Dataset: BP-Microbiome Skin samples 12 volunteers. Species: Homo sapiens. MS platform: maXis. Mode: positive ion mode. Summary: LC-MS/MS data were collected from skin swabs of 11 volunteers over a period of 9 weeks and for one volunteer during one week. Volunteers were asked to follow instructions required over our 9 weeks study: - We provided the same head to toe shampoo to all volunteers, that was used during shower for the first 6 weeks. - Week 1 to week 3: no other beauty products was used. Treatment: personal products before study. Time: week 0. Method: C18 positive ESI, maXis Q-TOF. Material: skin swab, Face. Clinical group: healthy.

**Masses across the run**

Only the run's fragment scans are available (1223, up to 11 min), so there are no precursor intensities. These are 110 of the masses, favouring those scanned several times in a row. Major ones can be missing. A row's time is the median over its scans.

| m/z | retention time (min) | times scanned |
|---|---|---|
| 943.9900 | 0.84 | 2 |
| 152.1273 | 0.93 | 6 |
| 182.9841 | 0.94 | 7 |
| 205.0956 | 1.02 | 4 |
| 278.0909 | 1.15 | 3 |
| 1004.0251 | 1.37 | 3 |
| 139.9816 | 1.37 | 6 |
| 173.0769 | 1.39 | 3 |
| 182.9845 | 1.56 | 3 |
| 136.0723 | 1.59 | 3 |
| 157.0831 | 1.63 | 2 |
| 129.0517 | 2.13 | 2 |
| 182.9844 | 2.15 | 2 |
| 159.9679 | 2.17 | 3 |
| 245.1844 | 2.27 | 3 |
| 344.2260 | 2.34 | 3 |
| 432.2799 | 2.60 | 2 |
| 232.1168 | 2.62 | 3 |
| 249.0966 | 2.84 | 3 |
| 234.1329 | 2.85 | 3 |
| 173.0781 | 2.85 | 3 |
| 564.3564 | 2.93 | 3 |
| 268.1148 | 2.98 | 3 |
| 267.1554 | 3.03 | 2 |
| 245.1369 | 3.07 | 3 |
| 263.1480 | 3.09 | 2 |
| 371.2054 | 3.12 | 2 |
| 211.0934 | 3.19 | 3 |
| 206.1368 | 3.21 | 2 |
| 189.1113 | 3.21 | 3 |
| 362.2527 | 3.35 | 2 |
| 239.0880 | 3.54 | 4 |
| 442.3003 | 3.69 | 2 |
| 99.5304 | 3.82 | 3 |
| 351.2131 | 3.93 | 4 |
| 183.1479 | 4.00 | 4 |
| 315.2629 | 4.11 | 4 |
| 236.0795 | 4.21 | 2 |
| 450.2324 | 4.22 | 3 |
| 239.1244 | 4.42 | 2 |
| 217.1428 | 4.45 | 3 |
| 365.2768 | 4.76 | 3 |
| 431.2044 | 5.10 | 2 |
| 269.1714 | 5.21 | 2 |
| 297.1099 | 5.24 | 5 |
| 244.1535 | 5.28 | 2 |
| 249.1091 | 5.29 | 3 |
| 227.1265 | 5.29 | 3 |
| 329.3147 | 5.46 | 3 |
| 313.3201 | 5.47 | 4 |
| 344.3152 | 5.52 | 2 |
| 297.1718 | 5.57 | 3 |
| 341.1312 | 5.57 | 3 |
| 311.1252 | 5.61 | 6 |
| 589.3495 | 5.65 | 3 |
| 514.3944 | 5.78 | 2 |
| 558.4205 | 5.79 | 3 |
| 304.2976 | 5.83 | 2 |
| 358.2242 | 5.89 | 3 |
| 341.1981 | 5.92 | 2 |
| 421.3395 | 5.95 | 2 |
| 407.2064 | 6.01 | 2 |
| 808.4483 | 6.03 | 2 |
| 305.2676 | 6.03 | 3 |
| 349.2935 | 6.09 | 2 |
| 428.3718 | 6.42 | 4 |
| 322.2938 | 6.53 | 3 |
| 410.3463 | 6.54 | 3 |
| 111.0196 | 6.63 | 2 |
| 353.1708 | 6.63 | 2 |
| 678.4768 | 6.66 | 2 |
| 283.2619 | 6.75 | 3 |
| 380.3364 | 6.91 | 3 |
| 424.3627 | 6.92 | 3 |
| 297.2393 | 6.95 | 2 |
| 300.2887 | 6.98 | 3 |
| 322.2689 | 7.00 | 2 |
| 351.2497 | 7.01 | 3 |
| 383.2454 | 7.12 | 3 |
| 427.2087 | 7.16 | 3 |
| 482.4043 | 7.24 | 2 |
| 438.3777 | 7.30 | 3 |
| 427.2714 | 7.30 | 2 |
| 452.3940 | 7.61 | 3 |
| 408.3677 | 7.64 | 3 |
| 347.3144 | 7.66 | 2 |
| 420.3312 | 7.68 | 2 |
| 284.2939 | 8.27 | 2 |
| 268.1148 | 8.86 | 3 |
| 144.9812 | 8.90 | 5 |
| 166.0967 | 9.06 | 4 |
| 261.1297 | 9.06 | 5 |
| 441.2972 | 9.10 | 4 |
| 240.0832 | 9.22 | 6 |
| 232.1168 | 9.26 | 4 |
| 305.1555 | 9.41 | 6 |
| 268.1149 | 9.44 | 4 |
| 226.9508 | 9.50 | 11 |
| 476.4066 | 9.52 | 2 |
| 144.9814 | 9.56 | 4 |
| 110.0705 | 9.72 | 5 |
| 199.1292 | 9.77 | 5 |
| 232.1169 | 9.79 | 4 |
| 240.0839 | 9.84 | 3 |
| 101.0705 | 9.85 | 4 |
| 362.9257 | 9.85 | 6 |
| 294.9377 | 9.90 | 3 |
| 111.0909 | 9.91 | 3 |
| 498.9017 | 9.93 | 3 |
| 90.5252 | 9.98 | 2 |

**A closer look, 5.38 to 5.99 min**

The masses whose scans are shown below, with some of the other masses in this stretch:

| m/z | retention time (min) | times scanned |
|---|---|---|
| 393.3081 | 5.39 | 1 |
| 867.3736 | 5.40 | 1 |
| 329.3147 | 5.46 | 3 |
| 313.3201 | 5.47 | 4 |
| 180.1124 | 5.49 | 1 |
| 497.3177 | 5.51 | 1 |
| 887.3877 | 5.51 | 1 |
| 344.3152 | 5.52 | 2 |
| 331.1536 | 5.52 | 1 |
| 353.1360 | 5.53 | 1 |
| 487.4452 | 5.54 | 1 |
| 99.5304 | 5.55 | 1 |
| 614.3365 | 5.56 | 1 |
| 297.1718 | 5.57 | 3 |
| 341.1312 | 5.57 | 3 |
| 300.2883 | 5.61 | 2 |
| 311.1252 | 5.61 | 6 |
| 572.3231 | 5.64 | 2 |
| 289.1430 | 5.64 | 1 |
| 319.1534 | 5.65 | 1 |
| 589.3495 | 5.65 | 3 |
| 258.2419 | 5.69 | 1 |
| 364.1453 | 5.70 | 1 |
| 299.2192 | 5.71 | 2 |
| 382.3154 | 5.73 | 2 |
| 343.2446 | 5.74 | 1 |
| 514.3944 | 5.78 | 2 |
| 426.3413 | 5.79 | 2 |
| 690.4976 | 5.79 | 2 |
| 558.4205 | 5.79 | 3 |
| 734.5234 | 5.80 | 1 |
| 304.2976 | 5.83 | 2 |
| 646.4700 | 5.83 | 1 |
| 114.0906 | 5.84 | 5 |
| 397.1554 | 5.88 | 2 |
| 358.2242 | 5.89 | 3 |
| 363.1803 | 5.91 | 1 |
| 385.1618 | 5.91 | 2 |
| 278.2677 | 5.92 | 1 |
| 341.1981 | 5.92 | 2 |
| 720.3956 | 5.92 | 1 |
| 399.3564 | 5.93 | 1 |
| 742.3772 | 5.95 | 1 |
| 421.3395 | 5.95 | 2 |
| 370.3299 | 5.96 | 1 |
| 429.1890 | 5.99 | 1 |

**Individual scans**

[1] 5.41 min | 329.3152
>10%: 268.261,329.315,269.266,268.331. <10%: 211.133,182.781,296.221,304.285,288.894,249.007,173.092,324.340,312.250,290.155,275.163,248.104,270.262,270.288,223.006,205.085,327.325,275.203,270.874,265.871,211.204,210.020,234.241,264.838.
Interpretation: C19H41N2O2+; most likely C19H40N2O2 as [M+H]+. No structure assigned. A better scan would help confirm this.
Annotated peaks:
  m/z 268.261 C17H34NO+ (loss of C2H7NO)
  m/z 329.315 C19H41N2O2+ (precursor)
Structure candidates for C19H40N2O2 [M+H]+, most likely first:
  N,N-dimethyl-3-(tetradecanoylamino)propan-1-amine oxide, CCCCCCCCCCCCCC(=O)NCCC[N+](C)(C)[O-]: 0.24
  6-(2-hydroxyethylamino)-N-undecylhexanamide, CCCCCCCCCCCNC(=O)CCCCCNCCO: 0.03
  none of these: 0.73

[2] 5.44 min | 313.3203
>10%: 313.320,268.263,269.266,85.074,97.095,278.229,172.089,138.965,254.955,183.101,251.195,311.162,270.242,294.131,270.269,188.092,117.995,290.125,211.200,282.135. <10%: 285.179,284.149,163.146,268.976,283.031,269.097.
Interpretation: Tentative composition C19H41N2O+. A better scan would help confirm this. Much of the strong signal is not assigned to this ion.

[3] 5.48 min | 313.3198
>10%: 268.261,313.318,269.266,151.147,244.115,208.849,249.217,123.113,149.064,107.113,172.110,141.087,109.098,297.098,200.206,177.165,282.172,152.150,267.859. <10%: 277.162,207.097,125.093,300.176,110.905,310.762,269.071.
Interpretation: Tentative composition C19H41N2O+. Much of the strong signal is not assigned to this ion.

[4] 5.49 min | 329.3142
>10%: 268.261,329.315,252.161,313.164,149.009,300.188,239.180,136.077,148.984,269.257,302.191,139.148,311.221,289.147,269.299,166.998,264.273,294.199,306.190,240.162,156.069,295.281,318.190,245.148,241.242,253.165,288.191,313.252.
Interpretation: The ion is C19H41N2O2+. A better scan would help confirm this. Much of the strong signal is not assigned to this ion.

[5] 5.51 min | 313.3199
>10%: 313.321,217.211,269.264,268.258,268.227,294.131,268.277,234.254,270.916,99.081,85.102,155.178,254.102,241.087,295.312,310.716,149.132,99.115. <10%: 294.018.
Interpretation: Tentative composition C19H41N2O+. A better scan would help confirm this. Much of the strong signal is not assigned to this ion.

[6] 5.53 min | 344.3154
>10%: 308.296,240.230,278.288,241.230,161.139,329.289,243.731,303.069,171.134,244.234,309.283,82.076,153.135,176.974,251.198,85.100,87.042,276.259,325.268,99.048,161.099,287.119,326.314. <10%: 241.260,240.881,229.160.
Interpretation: Tentative composition C20H42NO3+. Much of the strong signal is not assigned to this ion.

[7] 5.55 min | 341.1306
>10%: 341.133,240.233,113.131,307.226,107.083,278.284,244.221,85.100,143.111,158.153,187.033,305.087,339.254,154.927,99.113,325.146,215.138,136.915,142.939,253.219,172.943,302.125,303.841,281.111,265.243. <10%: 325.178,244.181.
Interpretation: Low-mass fragments fit 113.131 C8H17+, 85.100 C6H13+.

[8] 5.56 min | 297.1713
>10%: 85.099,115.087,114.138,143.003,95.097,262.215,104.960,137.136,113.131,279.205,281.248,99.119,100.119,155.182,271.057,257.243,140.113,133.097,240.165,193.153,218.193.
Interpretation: Low-mass fragments fit 115.087 C5H11N2O+, 113.131 C8H17+.

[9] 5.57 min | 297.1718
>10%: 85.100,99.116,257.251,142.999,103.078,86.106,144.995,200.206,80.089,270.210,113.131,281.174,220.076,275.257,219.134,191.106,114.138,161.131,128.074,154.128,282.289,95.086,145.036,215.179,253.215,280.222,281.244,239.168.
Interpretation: Low-mass fragments fit 113.131 C8H17+, 99.116 C7H15+, 95.086 C7H11+, 85.100 C6H13+.

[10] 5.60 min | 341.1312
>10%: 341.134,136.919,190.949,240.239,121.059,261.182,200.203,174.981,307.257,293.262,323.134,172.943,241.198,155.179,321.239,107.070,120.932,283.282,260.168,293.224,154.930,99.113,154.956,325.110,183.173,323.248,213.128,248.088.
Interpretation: Low-mass fragments fit 107.070 C4H11O3+.

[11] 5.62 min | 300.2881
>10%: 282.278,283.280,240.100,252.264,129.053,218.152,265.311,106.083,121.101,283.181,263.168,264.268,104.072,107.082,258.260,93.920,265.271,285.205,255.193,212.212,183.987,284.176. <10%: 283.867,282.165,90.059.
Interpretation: The ion is C18H38NO2+. Much of the strong signal is not assigned to this ion.

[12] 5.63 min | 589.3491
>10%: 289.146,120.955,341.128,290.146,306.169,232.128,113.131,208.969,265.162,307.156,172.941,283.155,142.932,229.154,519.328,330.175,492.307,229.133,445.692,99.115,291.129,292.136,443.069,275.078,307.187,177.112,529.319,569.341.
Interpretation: Precursor loses HF to 569.341. Low-mass fragments fit 113.131 C8H17+.

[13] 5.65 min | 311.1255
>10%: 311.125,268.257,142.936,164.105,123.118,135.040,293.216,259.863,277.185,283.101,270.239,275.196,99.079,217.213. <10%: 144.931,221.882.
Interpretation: Tentative composition C19H19O4+. This spectrum alone may not be enough to confirm it. Much of the strong signal is not assigned to this ion.

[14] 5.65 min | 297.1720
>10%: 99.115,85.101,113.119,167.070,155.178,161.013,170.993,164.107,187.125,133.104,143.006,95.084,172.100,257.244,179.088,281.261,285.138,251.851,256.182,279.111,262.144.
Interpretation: Low-mass fragments fit 155.178 C11H23+, 99.115 C7H15+, 85.101 C6H13+.

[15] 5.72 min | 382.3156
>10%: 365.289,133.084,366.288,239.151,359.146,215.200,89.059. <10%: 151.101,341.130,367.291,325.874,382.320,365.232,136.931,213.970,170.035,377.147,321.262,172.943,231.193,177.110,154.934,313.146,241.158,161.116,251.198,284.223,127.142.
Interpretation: C19H44NO6+; most likely C19H40O6 as [M+NH4]+. No structure assigned. Class: Organooxygen compounds. A better scan would help confirm this.
Annotated peaks:
  m/z 89.059 C4H9O2+
  m/z 161.116 C8H17O3+
  m/z 239.151 C10H23O6+
  m/z 284.223 C16H30NO3+
  m/z 321.262 C17H37O5+ (loss of C2H7NO)
  m/z 365.289 C19H41O6+ (loss of NH3)
  m/z 382.320 C19H44NO6+ (precursor)
Structure candidates for C19H40O6 [M+NH4]+, most likely first:
  CC(C)CCCCCCOCCOCCOCCOCCOCCO: 0.09
  3,6,9,12,15-Pentaoxatetracosan-1-ol, CCCCCCCCCOCCOCCOCCOCCOCCO: 0.05
  CCC(C)CCCCCOCCOCCOCCOCCOCCO: 0.05
  none of these: 0.81

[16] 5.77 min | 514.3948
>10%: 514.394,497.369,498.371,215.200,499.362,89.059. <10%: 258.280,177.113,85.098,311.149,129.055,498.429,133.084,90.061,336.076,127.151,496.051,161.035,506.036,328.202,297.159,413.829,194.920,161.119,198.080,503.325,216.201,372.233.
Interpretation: C25H56NO9+; most likely C25H52O9 as [M+NH4]+. No structure assigned. A better scan would help confirm this.
Annotated peaks:
  m/z 89.059 C4H9O2+
  m/z 129.055 C6H9O3+
  m/z 177.113 C8H17O4+
  m/z 215.200 C13H27O2+
  m/z 258.280 C16H36NO+
  m/z 497.369 C25H53O9+ (loss of NH3)
  m/z 514.394 C25H56NO9+ (precursor)
Structure candidates for C25H52O9 [M+NH4]+, most likely first:
  CCCCCCCCCOCCOCCOCCOCCOCCOCCOCCOCCO: 0.43
  none of these: 0.57

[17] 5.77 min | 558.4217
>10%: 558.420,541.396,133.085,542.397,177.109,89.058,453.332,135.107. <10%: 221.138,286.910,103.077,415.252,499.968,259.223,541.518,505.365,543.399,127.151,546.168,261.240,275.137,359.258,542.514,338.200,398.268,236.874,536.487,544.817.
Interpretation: Tentative composition C27H60NO10+. This ion alone may not settle the call.
Annotated peaks:
  m/z 133.085 C6H13O3+
  m/z 221.138 C10H21O5+
  m/z 261.240 C15H33O3+
  m/z 415.252 C18H39O10+
  m/z 541.396 C27H57O10+ (loss of NH3)
  m/z 558.420 C27H60NO10+ (precursor)

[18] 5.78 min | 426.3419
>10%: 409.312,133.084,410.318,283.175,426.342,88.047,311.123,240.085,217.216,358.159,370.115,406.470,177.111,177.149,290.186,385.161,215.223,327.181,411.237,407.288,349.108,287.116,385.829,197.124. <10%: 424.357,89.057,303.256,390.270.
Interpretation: Tentative composition C21H48NO7+. This spectrum alone may not be enough to confirm it. Much of the strong signal is not assigned to this ion.

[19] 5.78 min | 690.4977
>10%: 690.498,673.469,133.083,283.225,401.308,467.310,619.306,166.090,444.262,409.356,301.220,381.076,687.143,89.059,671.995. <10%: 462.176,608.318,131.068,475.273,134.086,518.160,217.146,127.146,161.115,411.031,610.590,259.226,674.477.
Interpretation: Precursor loses NH3 to 673.469. Low-mass fragments fit 89.059 C4H9O2+. Possible markers: 89.059 (polyethylene glycol unit).

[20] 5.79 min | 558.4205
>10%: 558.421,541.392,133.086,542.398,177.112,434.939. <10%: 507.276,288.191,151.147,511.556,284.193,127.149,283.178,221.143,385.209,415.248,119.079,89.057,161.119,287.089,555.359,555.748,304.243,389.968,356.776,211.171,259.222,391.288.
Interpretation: Tentative composition C27H60NO10+. This ion alone may not settle the call.

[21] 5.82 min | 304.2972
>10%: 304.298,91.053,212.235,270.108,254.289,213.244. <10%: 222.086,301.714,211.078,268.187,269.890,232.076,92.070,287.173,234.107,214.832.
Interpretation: Tentatively Benzododecinium, CCCCCCCCCCCC[N+](C)(C)Cc1ccccc1 or a related isomer (C21H38N, [M]+).

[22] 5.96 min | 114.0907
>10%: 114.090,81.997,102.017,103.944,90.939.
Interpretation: Tentative composition C6H12NO+.

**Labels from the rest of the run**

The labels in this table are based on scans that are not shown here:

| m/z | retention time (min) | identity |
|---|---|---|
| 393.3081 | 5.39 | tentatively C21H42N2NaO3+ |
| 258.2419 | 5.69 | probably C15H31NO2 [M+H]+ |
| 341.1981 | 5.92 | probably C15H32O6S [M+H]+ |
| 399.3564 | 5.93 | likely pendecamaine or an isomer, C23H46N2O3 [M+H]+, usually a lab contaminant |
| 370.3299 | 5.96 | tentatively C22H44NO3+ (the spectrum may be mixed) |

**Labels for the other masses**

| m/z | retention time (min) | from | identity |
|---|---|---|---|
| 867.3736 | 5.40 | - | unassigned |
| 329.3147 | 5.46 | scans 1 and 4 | probably C19H40N2O2 [M+H]+ |
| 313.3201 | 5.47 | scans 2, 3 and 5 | tentatively C19H41N2O+ (the spectrum may be mixed) |
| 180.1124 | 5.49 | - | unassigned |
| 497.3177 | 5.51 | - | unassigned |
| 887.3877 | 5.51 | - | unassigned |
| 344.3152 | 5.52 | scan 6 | tentatively C20H42NO3+ (the spectrum may be mixed) |
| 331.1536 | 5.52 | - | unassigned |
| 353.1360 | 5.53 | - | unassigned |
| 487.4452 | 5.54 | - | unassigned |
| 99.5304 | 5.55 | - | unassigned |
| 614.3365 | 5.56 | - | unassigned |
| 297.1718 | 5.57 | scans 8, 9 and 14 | unassigned |
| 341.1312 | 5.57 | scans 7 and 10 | unassigned |
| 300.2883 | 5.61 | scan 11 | probably C18H38NO2+ (the spectrum may be mixed) |
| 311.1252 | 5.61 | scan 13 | tentatively C19H19O4+ (the spectrum may be mixed) |
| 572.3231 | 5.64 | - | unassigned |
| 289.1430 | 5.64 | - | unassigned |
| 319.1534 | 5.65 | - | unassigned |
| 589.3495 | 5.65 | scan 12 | unassigned |
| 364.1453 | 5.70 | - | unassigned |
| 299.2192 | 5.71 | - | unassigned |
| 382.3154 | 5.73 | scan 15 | probably C19H40O6 [M+NH4]+, in a PEG-type series, so probably a contaminant |
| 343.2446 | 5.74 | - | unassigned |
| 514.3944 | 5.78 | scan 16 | probably C25H52O9 [M+NH4]+, in a PEG-type series, so probably a contaminant |
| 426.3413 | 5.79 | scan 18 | tentatively C21H48NO7+ (the spectrum may be mixed), in a PEG-type series, so probably a contaminant |
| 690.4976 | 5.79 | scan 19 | unassigned |
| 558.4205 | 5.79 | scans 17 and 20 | tentatively C27H60NO10+, in a PEG-type series, so probably a contaminant |
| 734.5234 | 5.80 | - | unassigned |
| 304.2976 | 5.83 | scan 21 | tentatively Benzododecinium or an isomer, C21H38N [M]+, usually a lab contaminant |
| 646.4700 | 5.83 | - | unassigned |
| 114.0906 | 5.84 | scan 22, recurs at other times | tentatively C6H12NO+ (perhaps background, or a peak's tail) |
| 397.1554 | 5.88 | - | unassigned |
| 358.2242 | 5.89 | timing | probably [M+NH4]+ of the molecule that gives 341.1981 (C15H32O6S) |
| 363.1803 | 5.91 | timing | probably [M+Na]+ of the molecule that gives 341.1981 (C15H32O6S) |
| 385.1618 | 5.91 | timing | probably [M+2Na-H]+ of the molecule that gives 341.1981 (C15H32O6S) |
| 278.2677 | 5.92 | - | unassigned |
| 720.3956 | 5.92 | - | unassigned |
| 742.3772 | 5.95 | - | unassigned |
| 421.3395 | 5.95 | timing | probably [M+Na]+ of the molecule that gives 399.3564 (likely pendecamaine or an isomer), usually a lab contaminant |
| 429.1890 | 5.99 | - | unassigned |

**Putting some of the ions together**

- At 5.92 min, 4 masses probably come from one molecule, C15H32O6S: 341.1981 [M+H]+, 363.1803 [M+Na]+, 358.2242 [M+NH4]+ and 385.1618 [M+2Na-H]+.
- At 5.93 min, 2 masses probably come from one molecule, likely pendecamaine or an isomer (C23H46N2O3), usually a lab contaminant: 399.3564 [M+H]+ and 421.3395 [M+Na]+.